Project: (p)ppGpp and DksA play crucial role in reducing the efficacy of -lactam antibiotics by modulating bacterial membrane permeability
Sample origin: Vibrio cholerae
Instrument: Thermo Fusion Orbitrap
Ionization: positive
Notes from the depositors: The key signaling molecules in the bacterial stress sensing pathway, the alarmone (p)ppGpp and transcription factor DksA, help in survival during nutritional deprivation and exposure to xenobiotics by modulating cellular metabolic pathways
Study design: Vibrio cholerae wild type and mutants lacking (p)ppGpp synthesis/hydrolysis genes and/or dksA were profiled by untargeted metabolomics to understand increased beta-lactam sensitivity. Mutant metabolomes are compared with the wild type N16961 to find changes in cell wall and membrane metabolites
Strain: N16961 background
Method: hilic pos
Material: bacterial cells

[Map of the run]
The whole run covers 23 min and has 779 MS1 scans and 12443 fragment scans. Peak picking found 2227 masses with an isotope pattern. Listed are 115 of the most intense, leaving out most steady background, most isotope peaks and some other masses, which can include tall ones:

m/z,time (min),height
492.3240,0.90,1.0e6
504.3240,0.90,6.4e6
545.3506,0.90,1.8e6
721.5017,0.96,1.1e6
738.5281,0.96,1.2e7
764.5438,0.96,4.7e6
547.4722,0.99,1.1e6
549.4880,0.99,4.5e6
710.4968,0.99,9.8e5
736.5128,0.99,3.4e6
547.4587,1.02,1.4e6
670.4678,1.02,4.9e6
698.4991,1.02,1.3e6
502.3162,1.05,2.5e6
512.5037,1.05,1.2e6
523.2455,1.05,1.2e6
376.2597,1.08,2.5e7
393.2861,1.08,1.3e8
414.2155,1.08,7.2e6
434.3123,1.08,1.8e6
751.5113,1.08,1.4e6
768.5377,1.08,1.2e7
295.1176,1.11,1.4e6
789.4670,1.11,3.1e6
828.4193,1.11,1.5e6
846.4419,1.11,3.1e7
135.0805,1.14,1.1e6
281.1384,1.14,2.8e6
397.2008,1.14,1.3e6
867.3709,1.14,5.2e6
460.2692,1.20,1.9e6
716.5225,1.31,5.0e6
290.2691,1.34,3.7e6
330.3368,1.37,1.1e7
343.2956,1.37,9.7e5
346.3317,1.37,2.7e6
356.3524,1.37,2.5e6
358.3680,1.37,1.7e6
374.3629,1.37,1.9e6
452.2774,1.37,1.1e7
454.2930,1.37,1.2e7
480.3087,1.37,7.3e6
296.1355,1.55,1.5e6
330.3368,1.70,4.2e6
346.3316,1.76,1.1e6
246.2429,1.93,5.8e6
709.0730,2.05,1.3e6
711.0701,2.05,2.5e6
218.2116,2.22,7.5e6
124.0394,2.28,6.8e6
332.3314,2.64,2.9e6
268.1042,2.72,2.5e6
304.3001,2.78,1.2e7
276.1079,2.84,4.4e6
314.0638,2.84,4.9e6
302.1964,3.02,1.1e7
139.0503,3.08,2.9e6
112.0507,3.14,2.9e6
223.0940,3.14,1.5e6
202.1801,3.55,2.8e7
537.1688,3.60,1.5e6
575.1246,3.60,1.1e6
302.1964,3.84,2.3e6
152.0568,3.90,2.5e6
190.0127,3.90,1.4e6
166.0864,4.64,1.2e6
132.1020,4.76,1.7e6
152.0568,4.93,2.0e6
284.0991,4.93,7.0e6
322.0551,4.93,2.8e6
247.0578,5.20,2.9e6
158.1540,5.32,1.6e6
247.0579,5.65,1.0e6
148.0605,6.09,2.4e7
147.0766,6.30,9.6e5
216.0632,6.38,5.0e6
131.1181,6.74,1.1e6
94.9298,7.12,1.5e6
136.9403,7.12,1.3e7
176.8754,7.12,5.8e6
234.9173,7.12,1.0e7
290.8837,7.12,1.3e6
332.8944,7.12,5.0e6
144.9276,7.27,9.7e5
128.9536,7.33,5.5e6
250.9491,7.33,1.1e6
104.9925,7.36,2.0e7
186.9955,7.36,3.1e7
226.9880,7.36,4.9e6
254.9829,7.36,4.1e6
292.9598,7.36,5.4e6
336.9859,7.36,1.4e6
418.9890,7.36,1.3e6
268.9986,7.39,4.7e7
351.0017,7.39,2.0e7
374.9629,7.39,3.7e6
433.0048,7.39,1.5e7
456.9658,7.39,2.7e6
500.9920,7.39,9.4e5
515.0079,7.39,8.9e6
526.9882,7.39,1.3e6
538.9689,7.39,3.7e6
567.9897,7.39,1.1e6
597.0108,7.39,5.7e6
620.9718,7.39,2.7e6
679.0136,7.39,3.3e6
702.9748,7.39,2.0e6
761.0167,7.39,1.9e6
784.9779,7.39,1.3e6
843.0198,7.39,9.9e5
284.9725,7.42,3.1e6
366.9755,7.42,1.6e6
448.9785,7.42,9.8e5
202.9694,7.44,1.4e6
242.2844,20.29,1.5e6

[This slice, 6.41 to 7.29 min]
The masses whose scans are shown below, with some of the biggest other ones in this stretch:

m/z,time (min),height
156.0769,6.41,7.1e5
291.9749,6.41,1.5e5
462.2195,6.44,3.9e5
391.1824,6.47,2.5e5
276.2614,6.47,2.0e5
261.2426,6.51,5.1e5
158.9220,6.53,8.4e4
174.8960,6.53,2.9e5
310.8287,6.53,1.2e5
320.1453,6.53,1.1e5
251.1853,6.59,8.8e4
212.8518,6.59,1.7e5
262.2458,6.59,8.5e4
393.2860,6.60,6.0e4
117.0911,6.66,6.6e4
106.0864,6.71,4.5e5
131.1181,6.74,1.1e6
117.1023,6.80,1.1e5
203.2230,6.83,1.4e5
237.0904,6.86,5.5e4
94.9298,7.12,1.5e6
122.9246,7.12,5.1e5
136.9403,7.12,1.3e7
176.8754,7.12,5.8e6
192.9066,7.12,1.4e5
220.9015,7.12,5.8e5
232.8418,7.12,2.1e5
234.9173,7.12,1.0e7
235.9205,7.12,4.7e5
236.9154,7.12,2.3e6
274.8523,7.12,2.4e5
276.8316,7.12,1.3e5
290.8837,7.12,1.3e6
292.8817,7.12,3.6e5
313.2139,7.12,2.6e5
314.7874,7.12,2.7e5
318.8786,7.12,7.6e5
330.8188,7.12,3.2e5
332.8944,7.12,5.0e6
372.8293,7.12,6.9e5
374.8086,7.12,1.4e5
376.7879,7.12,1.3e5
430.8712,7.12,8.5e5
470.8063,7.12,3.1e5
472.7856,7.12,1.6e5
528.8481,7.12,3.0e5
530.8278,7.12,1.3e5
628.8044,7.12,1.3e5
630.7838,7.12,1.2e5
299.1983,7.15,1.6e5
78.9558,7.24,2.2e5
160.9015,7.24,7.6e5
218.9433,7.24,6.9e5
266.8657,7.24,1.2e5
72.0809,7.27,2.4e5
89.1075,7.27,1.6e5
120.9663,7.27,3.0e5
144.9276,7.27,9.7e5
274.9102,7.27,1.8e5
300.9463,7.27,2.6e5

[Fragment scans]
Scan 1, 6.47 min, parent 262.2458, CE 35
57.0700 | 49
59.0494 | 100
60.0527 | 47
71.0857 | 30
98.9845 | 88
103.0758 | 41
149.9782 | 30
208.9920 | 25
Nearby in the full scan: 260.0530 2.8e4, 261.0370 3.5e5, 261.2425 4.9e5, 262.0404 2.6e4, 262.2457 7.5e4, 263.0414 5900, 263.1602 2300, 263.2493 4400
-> [M+H]+ of C15H32O3; a weak lead is 1-[2-(2-methoxyethoxy)ethoxy]decane, CCCCCCCCCCOCCOCCOC or something close to it. Likely class: Organooxygen compounds. The selected precursor is its M+1 isotope peak.

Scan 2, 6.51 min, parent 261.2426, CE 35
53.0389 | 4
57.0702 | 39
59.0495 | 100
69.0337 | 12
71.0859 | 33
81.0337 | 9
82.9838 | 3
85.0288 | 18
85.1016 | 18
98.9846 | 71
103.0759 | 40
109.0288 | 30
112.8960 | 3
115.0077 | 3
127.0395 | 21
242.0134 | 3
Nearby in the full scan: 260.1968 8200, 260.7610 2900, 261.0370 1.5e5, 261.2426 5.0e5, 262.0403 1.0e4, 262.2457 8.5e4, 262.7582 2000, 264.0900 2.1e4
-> [M+H]+ of C15H32O3; a weak lead is 1-[2-(2-methoxyethoxy)ethoxy]decane, CCCCCCCCCCOCCOCCOC or something close to it. Likely class: Organooxygen compounds.
Peaks: 103.0759 C5H11O2+; 85.1016 C6H13+; 71.0859 C5H11+; 69.0337 C4H5O+; 59.0495 C3H7O+; 57.0702 C4H9+

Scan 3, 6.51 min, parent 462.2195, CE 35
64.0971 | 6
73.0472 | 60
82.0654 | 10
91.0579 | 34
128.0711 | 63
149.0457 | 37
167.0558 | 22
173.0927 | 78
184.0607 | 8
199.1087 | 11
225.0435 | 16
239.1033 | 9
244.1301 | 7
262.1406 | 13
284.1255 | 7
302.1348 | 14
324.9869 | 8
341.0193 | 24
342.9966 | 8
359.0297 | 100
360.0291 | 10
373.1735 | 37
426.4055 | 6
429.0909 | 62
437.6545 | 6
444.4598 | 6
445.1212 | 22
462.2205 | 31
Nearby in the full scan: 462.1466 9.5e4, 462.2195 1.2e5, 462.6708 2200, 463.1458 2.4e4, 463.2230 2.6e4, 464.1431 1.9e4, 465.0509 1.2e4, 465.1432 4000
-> Reads as siloxane background ion.

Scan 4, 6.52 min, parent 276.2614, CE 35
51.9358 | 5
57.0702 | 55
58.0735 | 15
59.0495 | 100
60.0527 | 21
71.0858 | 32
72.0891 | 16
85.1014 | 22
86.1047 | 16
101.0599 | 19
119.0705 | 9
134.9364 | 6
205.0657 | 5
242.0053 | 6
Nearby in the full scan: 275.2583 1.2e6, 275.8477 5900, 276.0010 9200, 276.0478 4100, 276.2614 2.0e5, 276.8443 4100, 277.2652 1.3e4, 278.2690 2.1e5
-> Ion C16H35O3+, likely [M+H]+ of C16H34O3; structure open. The selected precursor is its M+1 isotope peak.

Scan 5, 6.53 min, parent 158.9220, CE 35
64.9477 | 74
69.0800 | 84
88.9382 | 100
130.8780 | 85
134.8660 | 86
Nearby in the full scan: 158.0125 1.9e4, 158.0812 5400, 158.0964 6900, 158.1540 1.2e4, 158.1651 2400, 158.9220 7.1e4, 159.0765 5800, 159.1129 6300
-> Reads as inorganic or metal-containing ion.

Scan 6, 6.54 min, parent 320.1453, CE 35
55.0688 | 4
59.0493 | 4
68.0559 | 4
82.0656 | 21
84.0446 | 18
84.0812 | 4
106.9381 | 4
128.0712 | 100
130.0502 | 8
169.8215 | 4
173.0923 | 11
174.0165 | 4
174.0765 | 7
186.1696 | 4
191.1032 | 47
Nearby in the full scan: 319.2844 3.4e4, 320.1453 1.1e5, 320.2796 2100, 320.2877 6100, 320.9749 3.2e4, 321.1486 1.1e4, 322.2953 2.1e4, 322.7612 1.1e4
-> Composition C12H22N3O7+; not identified further. Likely class: Carboxylic acids and derivatives.
Peaks: 191.1032 C7H15N2O4+; 174.0765 C7H12NO4+; 173.0923 C7H13N2O3+; 130.0502 C5H8NO3+; 128.0712 C6H10NO2+; 84.0812 C5H10N+; 84.0446 C4H6NO+; 82.0656 C5H8N+; 59.0493 C3H7O+

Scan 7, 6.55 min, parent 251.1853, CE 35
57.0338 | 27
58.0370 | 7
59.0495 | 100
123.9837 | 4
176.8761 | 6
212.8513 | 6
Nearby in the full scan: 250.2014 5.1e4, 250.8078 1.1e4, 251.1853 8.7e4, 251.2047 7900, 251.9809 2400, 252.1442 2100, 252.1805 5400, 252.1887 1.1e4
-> Tentatively Tetrapropylene glycol, CC(O)COC(C)COC(C)COC(C)CO (C12H26O5, [M+H]+).
Candidates for C12H26O5 [M+H]+, with the chance of each: Tetrapropylene glycol, CC(O)COC(C)COC(C)COC(C)CO (52%); CC(O)COC(C)COCC(C)OCC(C)O (6%); 1-[2-[2-(2-hydroxypropoxy)propoxy]propoxy]propan-2-ol, CC(O)COCC(C)OCC(C)OCC(C)O (5%); CC(O)COCC(C)OC(C)COCC(C)O (5%); 3-[3-[3-(3-hydroxypropoxy)propoxy]propoxy]propan-1-ol, OCCCOCCCOCCCOCCCO (5%); other (27%)
Peaks: 59.0495 C3H7O+; 57.0338 C3H5O+

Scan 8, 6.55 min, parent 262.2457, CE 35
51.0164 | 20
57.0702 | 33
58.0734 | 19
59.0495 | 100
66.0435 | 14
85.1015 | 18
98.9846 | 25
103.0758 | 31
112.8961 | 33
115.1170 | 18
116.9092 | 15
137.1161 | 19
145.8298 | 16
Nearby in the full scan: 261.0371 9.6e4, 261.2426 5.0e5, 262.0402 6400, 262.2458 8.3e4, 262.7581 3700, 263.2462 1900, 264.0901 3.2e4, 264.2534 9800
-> [M+H]+ of C15H32O3; a weak lead is 1-[2-(2-methoxyethoxy)ethoxy]decane, CCCCCCCCCCOCCOCCOC or something close to it. Likely class: Organooxygen compounds. The selected precursor is its M+1 isotope peak.

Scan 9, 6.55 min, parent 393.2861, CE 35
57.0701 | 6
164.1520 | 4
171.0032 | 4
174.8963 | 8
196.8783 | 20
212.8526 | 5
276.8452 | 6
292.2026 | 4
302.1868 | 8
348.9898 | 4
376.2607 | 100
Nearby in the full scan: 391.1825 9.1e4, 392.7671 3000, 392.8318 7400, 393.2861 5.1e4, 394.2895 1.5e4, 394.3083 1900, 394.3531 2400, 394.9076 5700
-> Best ion formula, uncertain: C21H37N4O3+. This scan alone may not settle the call.
Peaks: 376.2607 C21H34N3O3+ (loss of NH3); 292.2026 C16H26N3O2+; 57.0701 C4H9+

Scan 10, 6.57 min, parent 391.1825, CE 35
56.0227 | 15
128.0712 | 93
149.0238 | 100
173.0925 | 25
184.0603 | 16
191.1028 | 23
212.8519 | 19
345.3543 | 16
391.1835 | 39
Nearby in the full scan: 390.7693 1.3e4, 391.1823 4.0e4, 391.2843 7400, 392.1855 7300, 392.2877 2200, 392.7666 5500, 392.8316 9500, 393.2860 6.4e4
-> Ion C15H27N4O8+, likely [M+H]+ of C15H26N4O8; structure open.
Candidates for C15H26N4O8 [M+H]+, with the chance of each: alanyl-gamma-glutamyl-meso-diaminopimelic acid, CC(N)C(=O)NC(CCC(=O)NC(CCCC(N)C(=O)O)C(=O)O)C(=O)O (43%); CC(N)C(=O)NC(CCC(=O)O)C(=O)NC(CCCC(N)C(=O)O)C(=O)O (6%); other (51%)
Peaks: 391.1835 C15H27N4O8+ precursor; 191.1028 C7H15N2O4+; 173.0925 C7H13N2O3+; 149.0238 C8H5O3+; 128.0712 C6H10NO2+

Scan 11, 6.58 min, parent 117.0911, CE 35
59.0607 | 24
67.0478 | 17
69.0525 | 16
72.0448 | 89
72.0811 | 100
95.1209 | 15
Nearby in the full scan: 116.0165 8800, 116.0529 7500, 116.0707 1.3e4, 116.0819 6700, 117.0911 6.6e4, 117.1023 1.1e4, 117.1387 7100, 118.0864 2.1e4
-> Best ion formula, uncertain: C6H13O2+. Some main peaks are unassigned, so the spectrum may be mixed.

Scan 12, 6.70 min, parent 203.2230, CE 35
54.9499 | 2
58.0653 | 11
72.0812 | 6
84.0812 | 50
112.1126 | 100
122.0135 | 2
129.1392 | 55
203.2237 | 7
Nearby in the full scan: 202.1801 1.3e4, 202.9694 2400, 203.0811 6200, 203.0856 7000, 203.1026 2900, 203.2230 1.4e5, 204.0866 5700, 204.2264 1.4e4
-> Putatively Spermine (C10H26N4, [M+H]+): NCCCNCCCCNCCCN. (Organonitrogen compounds).
Peaks: 203.2237 C10H27N4+ precursor; 129.1392 C7H17N2+ (loss of C3H10N2); 84.0812 C5H10N+; 72.0812 C4H10N+; 58.0653 C3H8N+

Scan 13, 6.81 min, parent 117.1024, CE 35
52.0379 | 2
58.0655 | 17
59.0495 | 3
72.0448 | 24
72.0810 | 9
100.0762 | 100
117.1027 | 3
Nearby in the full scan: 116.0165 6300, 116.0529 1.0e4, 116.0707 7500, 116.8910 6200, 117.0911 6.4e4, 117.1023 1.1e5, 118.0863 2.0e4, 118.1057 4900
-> Ion C5H13N2O+, likely [M+H]+ of C5H12N2O; structure open.
Candidates for C5H12N2O [M+H]+, with the chance of each: N-monoacetylalkane-alpha,omega-diamine, CC(=O)NCCCN (36%); N-(3-aminopropyl)-N-methylformamide, CN(C=O)CCCN (7%); other (57%)
Peaks: 117.1027 C5H13N2O+ precursor; 100.0762 C5H10NO+ (loss of NH3); 72.0810 C4H10N+ (loss of CH3NO); 72.0448 C3H6NO+ (loss of C2H7N); 58.0655 C3H8N+ (loss of C2H5NO)

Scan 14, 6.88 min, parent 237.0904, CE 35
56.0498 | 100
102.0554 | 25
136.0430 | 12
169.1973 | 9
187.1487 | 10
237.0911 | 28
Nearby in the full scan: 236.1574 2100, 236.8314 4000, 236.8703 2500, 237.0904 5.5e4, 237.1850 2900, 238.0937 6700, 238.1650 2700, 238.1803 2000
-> Ion C8H17N2O4S+, likely [M+H]+ of C8H16N2O4S; structure open. Likely class: Carboxylic acids and derivatives.
Candidates for C8H16N2O4S [M+H]+, with the chance of each: homolanthionine, NC(CCSCCC(N)C(=O)O)C(=O)O (46%); other (54%)
Peaks: 237.0911 C8H17N2O4S+ precursor; 136.0430 C4H10NO2S+; 102.0554 C4H8NO2+; 56.0498 C3H6N+

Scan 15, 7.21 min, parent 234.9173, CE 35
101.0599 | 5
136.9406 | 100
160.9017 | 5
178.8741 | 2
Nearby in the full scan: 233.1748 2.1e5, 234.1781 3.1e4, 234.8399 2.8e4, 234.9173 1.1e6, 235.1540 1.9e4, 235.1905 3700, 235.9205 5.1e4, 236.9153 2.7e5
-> Reads as inorganic or metal-containing ion.

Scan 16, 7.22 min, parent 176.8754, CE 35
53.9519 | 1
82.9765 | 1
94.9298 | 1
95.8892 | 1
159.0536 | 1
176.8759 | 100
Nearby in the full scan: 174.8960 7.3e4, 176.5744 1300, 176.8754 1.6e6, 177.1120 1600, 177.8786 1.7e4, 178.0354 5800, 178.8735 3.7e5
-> Reads as inorganic or metal-containing ion.

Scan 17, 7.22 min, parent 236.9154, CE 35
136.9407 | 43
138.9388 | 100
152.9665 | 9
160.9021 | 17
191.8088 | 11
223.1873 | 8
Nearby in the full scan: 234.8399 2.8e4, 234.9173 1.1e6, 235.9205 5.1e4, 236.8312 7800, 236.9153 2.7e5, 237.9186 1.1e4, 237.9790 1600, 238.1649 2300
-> Reads as inorganic or metal-containing ion.

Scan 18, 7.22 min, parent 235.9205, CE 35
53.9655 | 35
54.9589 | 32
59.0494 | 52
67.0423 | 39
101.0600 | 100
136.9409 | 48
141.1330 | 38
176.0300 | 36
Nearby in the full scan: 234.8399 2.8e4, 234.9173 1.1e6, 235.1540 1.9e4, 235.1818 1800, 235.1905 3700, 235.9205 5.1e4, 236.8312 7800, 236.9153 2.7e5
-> Reads as inorganic or metal-containing ion. This scan alone may not settle the call.

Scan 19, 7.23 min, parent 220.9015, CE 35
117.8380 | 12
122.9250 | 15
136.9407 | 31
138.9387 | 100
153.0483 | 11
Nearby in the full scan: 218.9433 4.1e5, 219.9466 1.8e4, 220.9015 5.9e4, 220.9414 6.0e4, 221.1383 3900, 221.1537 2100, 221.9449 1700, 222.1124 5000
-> Probably not a sample metabolite as such: salt cluster ion, CH4O6PK2+. This scan alone may not settle the call. The spectrum may be mixed.

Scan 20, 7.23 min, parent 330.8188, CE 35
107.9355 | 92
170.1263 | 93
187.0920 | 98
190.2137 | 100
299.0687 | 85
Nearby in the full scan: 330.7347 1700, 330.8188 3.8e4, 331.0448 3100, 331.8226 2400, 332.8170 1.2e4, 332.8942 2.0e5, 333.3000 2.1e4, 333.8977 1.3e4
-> Reads as inorganic or metal-containing ion. This scan alone may not settle the call.

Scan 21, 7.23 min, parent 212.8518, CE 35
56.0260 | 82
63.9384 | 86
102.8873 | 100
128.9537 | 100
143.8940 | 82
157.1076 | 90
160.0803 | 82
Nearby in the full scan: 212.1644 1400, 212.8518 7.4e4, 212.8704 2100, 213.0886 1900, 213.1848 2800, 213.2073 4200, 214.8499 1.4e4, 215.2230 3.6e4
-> Reads as inorganic or metal-containing ion. This scan alone may not settle the call.

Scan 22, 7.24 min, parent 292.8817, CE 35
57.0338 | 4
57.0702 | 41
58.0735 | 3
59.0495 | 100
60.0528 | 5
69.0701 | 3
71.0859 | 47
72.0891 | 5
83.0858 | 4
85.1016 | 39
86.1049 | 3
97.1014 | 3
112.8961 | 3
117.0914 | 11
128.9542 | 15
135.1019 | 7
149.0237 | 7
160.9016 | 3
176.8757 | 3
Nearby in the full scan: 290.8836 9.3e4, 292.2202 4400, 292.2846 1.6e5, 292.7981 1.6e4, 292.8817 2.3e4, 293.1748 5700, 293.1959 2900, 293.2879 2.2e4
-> Formula: undetermined. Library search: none. The spectrum may be mixed.

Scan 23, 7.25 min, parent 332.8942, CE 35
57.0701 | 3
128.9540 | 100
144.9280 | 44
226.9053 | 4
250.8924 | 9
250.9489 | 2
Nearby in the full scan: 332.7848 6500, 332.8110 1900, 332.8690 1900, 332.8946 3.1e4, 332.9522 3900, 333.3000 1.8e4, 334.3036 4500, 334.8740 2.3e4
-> Reads as inorganic or metal-containing ion. The spectrum may be mixed.

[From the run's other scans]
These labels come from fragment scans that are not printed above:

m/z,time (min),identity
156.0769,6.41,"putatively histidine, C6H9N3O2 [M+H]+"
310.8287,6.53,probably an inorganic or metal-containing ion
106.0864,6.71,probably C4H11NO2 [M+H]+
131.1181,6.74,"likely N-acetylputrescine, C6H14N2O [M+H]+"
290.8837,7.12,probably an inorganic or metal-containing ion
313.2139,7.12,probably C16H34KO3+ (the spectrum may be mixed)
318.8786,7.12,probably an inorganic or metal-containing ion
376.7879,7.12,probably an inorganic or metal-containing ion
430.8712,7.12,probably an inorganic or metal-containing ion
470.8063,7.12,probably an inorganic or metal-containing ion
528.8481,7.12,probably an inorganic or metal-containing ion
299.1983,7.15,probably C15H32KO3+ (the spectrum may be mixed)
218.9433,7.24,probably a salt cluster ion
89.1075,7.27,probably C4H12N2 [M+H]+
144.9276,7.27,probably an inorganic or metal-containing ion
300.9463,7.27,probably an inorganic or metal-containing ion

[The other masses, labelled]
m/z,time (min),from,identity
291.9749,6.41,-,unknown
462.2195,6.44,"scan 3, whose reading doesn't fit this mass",unknown
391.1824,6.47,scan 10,probably C15H26N4O8 [M+H]+
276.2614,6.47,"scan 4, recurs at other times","perhaps an isotope peak of C16H35O3+ (perhaps background, or a peak's tail)"
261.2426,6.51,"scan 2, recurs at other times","tentatively 1-[2-(2-methoxyethoxy)ethoxy]decane or an isomer, C15H32O3 [M+H]+, usually a lab contaminant (perhaps background, or a peak's tail)"
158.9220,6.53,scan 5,probably an inorganic or metal-containing ion
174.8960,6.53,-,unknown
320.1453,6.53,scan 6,C12H22N3O7+
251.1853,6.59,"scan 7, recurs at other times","tentatively Tetrapropylene glycol, C12H26O5 [M+H]+, usually a lab contaminant (perhaps background, or a peak's tail)"
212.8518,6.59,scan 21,probably an inorganic or metal-containing ion
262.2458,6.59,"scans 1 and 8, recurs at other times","perhaps an isotope peak of C15H33O3+ (perhaps background, or a peak's tail)"
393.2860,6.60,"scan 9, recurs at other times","tentatively C21H37N4O3+ (perhaps background, or a peak's tail)"
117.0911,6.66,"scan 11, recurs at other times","tentatively C6H13O2+ (the spectrum may be mixed) (perhaps background, or a peak's tail)"
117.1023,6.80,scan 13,probably C5H12N2O [M+H]+
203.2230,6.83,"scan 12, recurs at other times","putatively Spermine, C10H26N4 [M+H]+ (perhaps background, or a peak's tail)"
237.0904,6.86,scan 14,probably C8H16N2O4S [M+H]+
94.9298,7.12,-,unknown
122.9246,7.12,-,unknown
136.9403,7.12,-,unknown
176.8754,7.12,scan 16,probably an inorganic or metal-containing ion
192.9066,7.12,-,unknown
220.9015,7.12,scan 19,probably a salt cluster ion
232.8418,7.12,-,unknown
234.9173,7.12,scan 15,probably an inorganic or metal-containing ion
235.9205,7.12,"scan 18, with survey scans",probably an isotope peak of 234.9173
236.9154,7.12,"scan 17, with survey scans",probably an isotope peak of 234.9173
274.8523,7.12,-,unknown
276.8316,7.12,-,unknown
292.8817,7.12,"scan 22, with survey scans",probably an isotope peak of 290.8837
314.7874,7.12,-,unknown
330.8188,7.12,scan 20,probably an inorganic or metal-containing ion
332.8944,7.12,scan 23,probably an inorganic or metal-containing ion
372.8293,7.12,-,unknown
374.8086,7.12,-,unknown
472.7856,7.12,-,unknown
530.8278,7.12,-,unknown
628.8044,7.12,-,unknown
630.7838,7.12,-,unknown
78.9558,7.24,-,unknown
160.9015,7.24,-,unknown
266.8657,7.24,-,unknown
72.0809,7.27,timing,probably [M+H-NH3]+ of the molecule that gives 89.1075 (C4H12N2)
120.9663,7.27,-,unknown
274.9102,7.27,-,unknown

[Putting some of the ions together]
- At 7.27 min, 2 masses probably come from one molecule, C4H12N2: 89.1075 [M+H]+ and 72.0809 [M+H-NH3]+.